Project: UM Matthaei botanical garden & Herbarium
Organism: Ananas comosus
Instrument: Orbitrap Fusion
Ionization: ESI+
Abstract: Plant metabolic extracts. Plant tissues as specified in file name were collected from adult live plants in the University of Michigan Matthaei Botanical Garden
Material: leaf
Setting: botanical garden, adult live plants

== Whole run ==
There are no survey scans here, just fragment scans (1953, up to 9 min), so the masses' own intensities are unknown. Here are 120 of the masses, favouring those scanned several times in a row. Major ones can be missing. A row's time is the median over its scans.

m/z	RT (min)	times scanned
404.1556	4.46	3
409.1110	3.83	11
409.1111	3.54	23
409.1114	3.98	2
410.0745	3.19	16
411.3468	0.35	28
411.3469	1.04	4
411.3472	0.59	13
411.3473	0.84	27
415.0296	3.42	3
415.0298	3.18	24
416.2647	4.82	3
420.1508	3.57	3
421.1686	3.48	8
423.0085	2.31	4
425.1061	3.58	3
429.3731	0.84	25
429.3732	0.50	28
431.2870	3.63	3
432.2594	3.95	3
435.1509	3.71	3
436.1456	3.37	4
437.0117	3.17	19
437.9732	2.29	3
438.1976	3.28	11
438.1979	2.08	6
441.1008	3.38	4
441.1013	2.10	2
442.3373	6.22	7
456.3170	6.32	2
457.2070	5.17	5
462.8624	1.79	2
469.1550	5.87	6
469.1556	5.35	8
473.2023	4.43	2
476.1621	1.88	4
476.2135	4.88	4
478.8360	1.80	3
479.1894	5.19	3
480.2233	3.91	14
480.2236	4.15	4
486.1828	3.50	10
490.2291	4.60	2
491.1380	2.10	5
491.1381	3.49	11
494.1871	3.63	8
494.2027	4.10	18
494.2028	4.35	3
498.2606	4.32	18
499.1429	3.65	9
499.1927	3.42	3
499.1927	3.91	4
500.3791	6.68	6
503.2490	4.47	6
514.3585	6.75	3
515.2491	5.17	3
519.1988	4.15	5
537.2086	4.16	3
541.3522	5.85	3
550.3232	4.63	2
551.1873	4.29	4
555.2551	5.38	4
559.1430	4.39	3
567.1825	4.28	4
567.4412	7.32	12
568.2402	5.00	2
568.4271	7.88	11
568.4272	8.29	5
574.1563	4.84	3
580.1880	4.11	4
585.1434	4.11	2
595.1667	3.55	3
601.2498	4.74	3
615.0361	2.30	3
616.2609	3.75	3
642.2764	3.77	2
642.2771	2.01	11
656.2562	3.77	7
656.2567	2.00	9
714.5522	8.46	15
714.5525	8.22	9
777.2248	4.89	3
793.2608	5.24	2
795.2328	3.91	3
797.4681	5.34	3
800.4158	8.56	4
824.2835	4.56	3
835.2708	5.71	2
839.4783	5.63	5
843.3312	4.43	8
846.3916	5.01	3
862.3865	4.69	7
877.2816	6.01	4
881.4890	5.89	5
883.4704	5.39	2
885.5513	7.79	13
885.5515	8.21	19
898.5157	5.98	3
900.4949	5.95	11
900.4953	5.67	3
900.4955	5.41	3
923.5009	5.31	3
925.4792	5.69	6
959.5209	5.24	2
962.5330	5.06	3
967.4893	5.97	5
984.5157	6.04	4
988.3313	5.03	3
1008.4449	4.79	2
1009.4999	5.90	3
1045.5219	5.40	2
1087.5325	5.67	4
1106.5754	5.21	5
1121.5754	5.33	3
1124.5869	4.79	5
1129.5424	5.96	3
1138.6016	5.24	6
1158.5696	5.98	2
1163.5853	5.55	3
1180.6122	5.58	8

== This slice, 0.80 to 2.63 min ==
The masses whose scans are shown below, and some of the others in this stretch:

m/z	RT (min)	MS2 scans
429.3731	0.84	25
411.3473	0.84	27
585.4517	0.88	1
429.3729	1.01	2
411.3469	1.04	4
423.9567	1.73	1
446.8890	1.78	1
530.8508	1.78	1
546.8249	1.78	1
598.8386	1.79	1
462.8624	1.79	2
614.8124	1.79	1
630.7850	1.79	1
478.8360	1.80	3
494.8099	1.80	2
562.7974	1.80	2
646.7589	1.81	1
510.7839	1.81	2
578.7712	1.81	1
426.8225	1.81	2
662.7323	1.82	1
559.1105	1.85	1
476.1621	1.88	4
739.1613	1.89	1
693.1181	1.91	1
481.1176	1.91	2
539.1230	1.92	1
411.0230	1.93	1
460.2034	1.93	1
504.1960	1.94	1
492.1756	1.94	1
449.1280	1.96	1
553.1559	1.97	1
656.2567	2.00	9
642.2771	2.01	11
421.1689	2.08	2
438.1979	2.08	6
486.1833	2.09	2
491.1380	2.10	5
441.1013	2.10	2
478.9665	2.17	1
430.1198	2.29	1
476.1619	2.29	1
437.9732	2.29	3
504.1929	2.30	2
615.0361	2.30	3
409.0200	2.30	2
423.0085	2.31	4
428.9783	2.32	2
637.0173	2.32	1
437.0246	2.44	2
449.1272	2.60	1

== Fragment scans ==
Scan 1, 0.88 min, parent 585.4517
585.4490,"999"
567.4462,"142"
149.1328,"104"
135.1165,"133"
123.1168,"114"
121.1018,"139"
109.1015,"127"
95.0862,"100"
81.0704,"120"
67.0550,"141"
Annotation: Ion formula probably C37H61O5+. A better scan would help confirm this.

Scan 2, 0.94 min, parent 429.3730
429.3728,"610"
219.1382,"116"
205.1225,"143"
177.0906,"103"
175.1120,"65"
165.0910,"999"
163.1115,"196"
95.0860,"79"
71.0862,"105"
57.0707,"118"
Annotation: Fragment formulas: 165.0910 C10H13O2+, 163.1115 C11H15O+. The ion is C29H49O2+.
Structure candidates, most likely first:
- Cc1c(C)c2c(c(C)c1O)C=CC(C)(CCCC(C)CCCC(C)CCCC(C)C)O2 as [M+H]+ (12%)
- Tocopherylquinone, CC1=C(C)C(=O)C(CCC(C)(O)CCCC(C)CCCC(C)CCCC(C)C)=C(C)C1=O as [M+H-H2O]+ (9%)
- Cc1c(C)c2c(c(C)c1O)CCC(C)(CCCC(C)CCCC(C)CCCC(C)(C)O)O2 as [M+H-H2O]+ (4%)
- 13-hydroxy-alpha-tocopherol, Cc1c(C)c2c(c(C)c1O)CCC(C)(CCCC(C)CCCC(C)CCCC(C)CO)O2 as [M+H-H2O]+ (3%)
- not listed (72%)

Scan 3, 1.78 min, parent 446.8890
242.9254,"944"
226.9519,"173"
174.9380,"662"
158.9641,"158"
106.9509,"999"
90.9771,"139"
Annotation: Reads as inorganic or metal-containing ion.

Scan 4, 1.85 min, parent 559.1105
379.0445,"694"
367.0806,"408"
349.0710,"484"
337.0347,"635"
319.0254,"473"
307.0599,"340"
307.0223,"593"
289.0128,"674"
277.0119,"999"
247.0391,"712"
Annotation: No formula scored well. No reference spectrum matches.

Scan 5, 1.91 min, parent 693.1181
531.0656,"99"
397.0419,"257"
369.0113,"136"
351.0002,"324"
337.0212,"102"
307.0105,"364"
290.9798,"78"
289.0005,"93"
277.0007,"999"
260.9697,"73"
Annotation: Losses from the precursor: C12H20O10 to 369.0113. No formula scored well. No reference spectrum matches.

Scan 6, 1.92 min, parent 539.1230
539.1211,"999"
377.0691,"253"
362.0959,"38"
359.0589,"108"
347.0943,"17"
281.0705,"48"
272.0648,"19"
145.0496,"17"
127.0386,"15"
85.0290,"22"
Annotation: Losses from the precursor: C6H10O5 to 377.0691, C6H12O6 to 359.0589. C18H28NaO17+; most likely C18H28O17 as [M+Na]+. No structure assigned. A better scan would help confirm this.
Structure candidates for C18H28O17 [M+Na]+, most likely first:
- O=C(O)CC(O)(CC(=O)OCC1(OC2OC(CO)C(O)C(O)C2O)OC(CO)C(O)C1O)C(=O)O (13%)
- O=C(O)CC(O)(CC(=O)OCC1OC(OC2(CO)OC(CO)C(O)C2O)C(O)C(O)C1O)C(=O)O (11%)
- O=C(O)CC(O)(CC(=O)OC1C(O)C(CO)OC1(CO)OC1OC(CO)C(O)C(O)C1O)C(=O)O (3%)
- O=C(O)CC(O)(CC(=O)OC1C(OC2C(CO)OC(O)C(O)C2O)OC(CO)C(O)C1O)C(=O)O (3%)
- not listed (70%)

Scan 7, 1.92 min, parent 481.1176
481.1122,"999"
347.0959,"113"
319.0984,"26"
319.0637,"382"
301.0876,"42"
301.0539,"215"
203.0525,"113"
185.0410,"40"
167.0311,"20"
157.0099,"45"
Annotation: Losses from the precursor: C6H10O5 to 319.0637, C6H12O6 to 301.0539. No formula scored well. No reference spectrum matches.

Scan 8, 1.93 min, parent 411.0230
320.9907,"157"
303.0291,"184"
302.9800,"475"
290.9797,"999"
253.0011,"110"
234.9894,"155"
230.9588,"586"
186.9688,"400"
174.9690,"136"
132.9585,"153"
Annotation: Losses from the precursor: C6H12O6 to 230.9588. No formula scored well. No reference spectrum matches.

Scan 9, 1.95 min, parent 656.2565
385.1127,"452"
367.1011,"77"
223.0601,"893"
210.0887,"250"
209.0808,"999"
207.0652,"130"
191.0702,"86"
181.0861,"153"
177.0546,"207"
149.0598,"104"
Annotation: C30H42NO15+; most likely C30H38O15 as [M+NH4]+. No structure assigned.

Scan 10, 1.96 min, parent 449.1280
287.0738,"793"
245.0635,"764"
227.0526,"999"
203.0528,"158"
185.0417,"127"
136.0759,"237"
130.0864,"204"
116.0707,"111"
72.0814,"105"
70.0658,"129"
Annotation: By mass alone: 136.0759 C8H10NO+, 130.0864 C6H12NO2+, 116.0707 C5H10NO2+, 72.0814 C4H10N+, 70.0658 C4H8N+. Possible markers: 136.0759 (tyrosine immonium). Tentative formulas, best first: C23H21N4O4S+ 0.21; C17H22N4NaO9+ 0.13. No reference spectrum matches.

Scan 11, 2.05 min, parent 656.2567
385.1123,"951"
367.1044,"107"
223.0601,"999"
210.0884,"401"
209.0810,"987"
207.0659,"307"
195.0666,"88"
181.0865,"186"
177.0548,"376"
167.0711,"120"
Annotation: Assigned ions: 385.1123 C17H21O10+, 223.0601 C11H11O5+, 209.0810 C11H13O4+, 177.0548 C10H9O3+. C30H42NO15+; most likely C30H38O15 as [M+NH4]+. No structure assigned.

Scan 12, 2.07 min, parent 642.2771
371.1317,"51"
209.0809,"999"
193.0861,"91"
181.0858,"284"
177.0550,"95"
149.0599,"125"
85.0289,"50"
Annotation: C30H44NO14+; most likely C30H40O14 as [M+NH4]+. No structure assigned.

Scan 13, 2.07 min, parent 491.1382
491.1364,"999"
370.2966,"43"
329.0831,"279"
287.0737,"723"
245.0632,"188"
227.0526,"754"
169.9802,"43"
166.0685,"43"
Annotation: C18H28NaO14+; most likely C18H28O14 as [M+Na]+. No structure assigned.
Structure candidates for C18H28O14 [M+Na]+, most likely first:
- CC(=O)OCC1OC(OC2(CO)OC(COC(C)=O)C(OC(C)=O)C2O)C(O)C(O)C1O (6%)
- CC(=O)OCC1OC(OC2(COC(C)=O)OC(CO)C(O)C2O)C(O)C(OC(C)=O)C1O (4%)
- CC(=O)OCC1OC(CO)(OC2OC(CO)C(O)C(OC(C)=O)C2O)C(O)C1OC(C)=O (3%)
- not listed (87%)

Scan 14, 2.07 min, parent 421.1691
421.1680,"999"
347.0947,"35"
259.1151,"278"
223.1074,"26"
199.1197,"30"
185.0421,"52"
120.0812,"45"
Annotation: Losses from the precursor: C6H10O5 to 259.1151. By mass alone: 120.0812 C8H10N+. Possible markers: 120.0812 (phenylalanine immonium). No formula scored well. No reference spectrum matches.

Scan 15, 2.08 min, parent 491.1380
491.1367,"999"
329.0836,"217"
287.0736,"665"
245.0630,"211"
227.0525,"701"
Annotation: Fragments: 329.0836 C12H18NaO9+, 287.0736 C10H16NaO8+, 245.0630 C8H14NaO7+, 227.0525 C8H12NaO6+. C18H28NaO14+; most likely C18H28O14 as [M+Na]+. No structure assigned.
Structure candidates for C18H28O14 [M+Na]+, most likely first:
- CC(=O)OCC1OC(OC2(CO)OC(COC(C)=O)C(OC(C)=O)C2O)C(O)C(O)C1O (6%)
- CC(=O)OCC1OC(OC2(COC(C)=O)OC(CO)C(O)C2O)C(O)C(OC(C)=O)C1O (4%)
- CC(=O)OCC1OC(CO)(OC2OC(CO)C(O)C(OC(C)=O)C2O)C(O)C1OC(C)=O (3%)
- not listed (87%)

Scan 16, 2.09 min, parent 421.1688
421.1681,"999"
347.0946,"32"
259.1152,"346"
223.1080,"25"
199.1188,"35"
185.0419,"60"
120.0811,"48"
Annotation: Losses from the precursor: C6H10O5 to 259.1152. By mass alone: 120.0811 C8H10N+. No formula scored well. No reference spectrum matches.

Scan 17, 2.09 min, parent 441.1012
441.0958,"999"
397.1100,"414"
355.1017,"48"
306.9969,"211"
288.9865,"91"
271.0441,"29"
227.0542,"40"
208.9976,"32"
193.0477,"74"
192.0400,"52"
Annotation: Losses from the precursor: C3H2O3 to 355.1017. No formula scored well. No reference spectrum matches.

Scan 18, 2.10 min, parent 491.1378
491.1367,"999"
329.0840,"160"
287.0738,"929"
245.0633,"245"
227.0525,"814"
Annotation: Losses from the precursor: C6H10O5 to 329.0840. Fragment formulas: 329.0840 C12H18NaO9+, 287.0738 C10H16NaO8+, 245.0633 C8H14NaO7+, 227.0525 C8H12NaO6+. C18H28NaO14+; most likely C18H28O14 as [M+Na]+. No structure assigned.
Structure candidates for C18H28O14 [M+Na]+, most likely first:
- CC(=O)OCC1OC(OC2(CO)OC(COC(C)=O)C(OC(C)=O)C2O)C(O)C(O)C1O (6%)
- CC(=O)OCC1OC(OC2(COC(C)=O)OC(CO)C(O)C2O)C(O)C(OC(C)=O)C1O (4%)
- CC(=O)OCC1OC(CO)(OC2OC(CO)C(O)C(OC(C)=O)C2O)C(O)C1OC(C)=O (3%)
- not listed (87%)

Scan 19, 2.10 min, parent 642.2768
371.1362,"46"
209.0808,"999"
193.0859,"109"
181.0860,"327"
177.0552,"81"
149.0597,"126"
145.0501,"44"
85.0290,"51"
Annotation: C30H44NO14+; most likely C30H40O14 as [M+NH4]+. No structure assigned.

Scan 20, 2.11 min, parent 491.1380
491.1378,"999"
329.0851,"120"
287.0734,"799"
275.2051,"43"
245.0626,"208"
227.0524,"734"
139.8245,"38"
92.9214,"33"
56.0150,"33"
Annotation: Losses from the precursor: C6H10O5 to 329.0851. Fragment formulas: 329.0851 C12H18NaO9+, 287.0734 C10H16NaO8+, 245.0626 C8H14NaO7+, 227.0524 C8H12NaO6+. C18H28NaO14+; most likely C18H28O14 as [M+Na]+. No structure assigned.
Structure candidates for C18H28O14 [M+Na]+, most likely first:
- CC(=O)OCC1OC(OC2(CO)OC(COC(C)=O)C(OC(C)=O)C2O)C(O)C(O)C1O (6%)
- CC(=O)OCC1OC(OC2(COC(C)=O)OC(CO)C(O)C2O)C(O)C(OC(C)=O)C1O (4%)
- CC(=O)OCC1OC(CO)(OC2OC(CO)C(O)C(OC(C)=O)C2O)C(O)C1OC(C)=O (3%)
- not listed (87%)

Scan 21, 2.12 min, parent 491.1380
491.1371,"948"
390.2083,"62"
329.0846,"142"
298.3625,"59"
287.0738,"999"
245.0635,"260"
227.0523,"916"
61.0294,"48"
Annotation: Losses from the precursor: C6H10O5 to 329.0846. C18H28NaO14+; most likely C18H28O14 as [M+Na]+. No structure assigned.
Structure candidates for C18H28O14 [M+Na]+, most likely first:
- CC(=O)OCC1OC(OC2(CO)OC(COC(C)=O)C(OC(C)=O)C2O)C(O)C(O)C1O (6%)
- CC(=O)OCC1OC(OC2(COC(C)=O)OC(CO)C(O)C2O)C(O)C(OC(C)=O)C1O (4%)
- CC(=O)OCC1OC(CO)(OC2OC(CO)C(O)C(OC(C)=O)C2O)C(O)C1OC(C)=O (3%)
- not listed (87%)

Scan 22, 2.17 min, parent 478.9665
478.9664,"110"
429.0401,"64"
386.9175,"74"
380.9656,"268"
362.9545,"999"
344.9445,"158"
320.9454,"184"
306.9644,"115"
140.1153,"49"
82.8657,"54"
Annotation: Reads as inorganic or metal-containing ion.

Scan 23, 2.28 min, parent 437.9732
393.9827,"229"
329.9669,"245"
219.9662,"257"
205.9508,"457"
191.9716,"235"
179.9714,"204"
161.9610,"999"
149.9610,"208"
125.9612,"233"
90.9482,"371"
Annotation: Reads as inorganic or metal-containing ion.

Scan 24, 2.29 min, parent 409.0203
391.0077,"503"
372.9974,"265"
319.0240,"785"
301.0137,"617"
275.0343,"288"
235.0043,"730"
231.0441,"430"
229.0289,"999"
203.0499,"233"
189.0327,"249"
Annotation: Reads as metal adduct ion.

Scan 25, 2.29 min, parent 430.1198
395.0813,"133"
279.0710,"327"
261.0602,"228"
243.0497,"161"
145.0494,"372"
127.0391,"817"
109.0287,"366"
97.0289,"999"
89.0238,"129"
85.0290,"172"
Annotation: By mass alone: 109.0287 C6H5O2+, 97.0289 C5H5O2+, 89.0238 C3H5O3+, 85.0290 C4H5O2+. No formula scored well. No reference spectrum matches.

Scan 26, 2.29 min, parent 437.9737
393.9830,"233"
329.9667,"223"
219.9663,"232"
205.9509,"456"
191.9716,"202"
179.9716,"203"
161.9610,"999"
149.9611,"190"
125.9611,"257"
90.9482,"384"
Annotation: Reads as inorganic or metal-containing ion.

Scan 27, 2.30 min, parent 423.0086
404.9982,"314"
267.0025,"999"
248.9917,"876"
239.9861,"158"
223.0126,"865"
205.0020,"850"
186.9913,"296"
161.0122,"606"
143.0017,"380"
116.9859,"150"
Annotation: Reads as metal adduct ion.

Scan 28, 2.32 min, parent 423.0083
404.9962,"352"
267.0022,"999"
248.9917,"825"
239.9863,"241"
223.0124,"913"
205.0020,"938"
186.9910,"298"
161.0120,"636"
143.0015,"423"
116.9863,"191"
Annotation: Reads as metal adduct ion.

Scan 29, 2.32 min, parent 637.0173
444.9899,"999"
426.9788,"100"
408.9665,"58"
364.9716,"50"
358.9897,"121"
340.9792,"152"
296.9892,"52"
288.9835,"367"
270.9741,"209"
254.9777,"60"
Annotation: Reads as inorganic or metal-containing ion.

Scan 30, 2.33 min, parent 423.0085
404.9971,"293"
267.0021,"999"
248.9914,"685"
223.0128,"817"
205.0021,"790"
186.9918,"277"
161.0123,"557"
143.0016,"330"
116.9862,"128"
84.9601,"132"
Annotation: Reads as metal adduct ion.

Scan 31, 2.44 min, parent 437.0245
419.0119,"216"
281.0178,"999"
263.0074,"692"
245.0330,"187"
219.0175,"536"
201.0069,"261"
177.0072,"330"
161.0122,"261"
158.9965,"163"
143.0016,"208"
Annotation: Reads as metal adduct ion.

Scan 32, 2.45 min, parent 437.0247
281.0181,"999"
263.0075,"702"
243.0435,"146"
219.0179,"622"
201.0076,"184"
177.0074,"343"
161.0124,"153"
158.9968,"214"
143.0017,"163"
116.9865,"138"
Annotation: Reads as metal adduct ion.

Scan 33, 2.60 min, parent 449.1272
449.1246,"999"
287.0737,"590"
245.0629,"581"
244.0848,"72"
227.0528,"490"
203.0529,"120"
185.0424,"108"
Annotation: C16H26NaO13+; most likely C16H26O13 as [M+Na]+. No structure assigned. Class: Organooxygen compounds.
Structure candidates for C16H26O13 [M+Na]+, most likely first:
- CC(=O)OCC1OC(OC2(CO)OC(CO)C(O)C2OC(C)=O)C(O)C(O)C1O (8%)
- CC(=O)OC1C(OC2(CO)OC(CO)C(O)C2OC(C)=O)OC(CO)C(O)C1O (5%)
- CC(=O)OCC1OC(OC2(CO)OC(CO)C(O)C2O)C(OC(C)=O)C(O)C1O (4%)
- CC(=O)OCC1OC(OC2(CO)OC(CO)C(O)C2O)C(O)C(O)C1OC(C)=O (4%)
- CC(=O)OCC1(OC2OC(CO)C(O)C(O)C2O)OC(CO)C(O)C1OC(C)=O (3%)
- not listed (76%)

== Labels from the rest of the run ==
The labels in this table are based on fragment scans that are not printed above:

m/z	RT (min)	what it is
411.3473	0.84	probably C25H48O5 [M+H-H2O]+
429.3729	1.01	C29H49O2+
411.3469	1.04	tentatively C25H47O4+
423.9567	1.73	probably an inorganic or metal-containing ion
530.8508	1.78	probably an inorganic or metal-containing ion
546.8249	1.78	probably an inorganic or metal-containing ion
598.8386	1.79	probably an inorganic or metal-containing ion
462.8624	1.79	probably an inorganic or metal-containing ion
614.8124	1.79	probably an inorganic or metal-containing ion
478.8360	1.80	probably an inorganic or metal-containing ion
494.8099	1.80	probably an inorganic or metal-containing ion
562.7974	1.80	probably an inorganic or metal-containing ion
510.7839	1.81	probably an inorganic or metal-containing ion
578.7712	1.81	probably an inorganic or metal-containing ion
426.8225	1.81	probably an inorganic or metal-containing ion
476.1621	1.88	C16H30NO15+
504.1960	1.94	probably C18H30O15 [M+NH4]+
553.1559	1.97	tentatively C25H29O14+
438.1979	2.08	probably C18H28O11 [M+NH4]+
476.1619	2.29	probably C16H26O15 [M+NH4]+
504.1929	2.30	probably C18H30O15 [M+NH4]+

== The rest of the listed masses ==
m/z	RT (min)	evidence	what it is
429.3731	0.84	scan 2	C29H49O2+
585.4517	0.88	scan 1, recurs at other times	tentatively C37H61O5+ (perhaps background, or a peak's tail)
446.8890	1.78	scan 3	probably an inorganic or metal-containing ion
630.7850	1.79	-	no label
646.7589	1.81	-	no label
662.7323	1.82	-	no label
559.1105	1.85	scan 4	no label
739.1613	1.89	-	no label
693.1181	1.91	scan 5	no label
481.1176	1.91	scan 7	no label
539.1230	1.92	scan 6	probably C18H28O17 [M+Na]+
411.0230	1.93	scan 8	no label
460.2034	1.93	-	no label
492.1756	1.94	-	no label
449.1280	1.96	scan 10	no label
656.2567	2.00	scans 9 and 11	probably C30H38O15 [M+NH4]+
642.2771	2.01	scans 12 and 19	probably C30H40O14 [M+NH4]+
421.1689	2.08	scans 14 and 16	no label
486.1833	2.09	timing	probably [M+NH4]+ of the molecule that gives 491.1380 (C18H28O14)
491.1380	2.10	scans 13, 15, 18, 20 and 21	probably C18H28O14 [M+Na]+
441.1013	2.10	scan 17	no label
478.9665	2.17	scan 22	probably an inorganic or metal-containing ion
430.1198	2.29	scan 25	no label
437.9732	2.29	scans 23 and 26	probably an inorganic or metal-containing ion
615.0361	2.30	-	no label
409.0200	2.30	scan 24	probably a metal adduct ion
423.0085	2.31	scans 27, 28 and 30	probably a metal adduct ion
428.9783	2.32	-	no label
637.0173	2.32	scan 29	probably an inorganic or metal-containing ion
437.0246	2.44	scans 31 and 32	probably a metal adduct ion
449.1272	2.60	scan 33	probably C16H26O13 [M+Na]+

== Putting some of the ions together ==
- At 2.10 min, 2 masses probably come from one molecule, C18H28O14: 491.1380 [M+Na]+ and 486.1833 [M+NH4]+.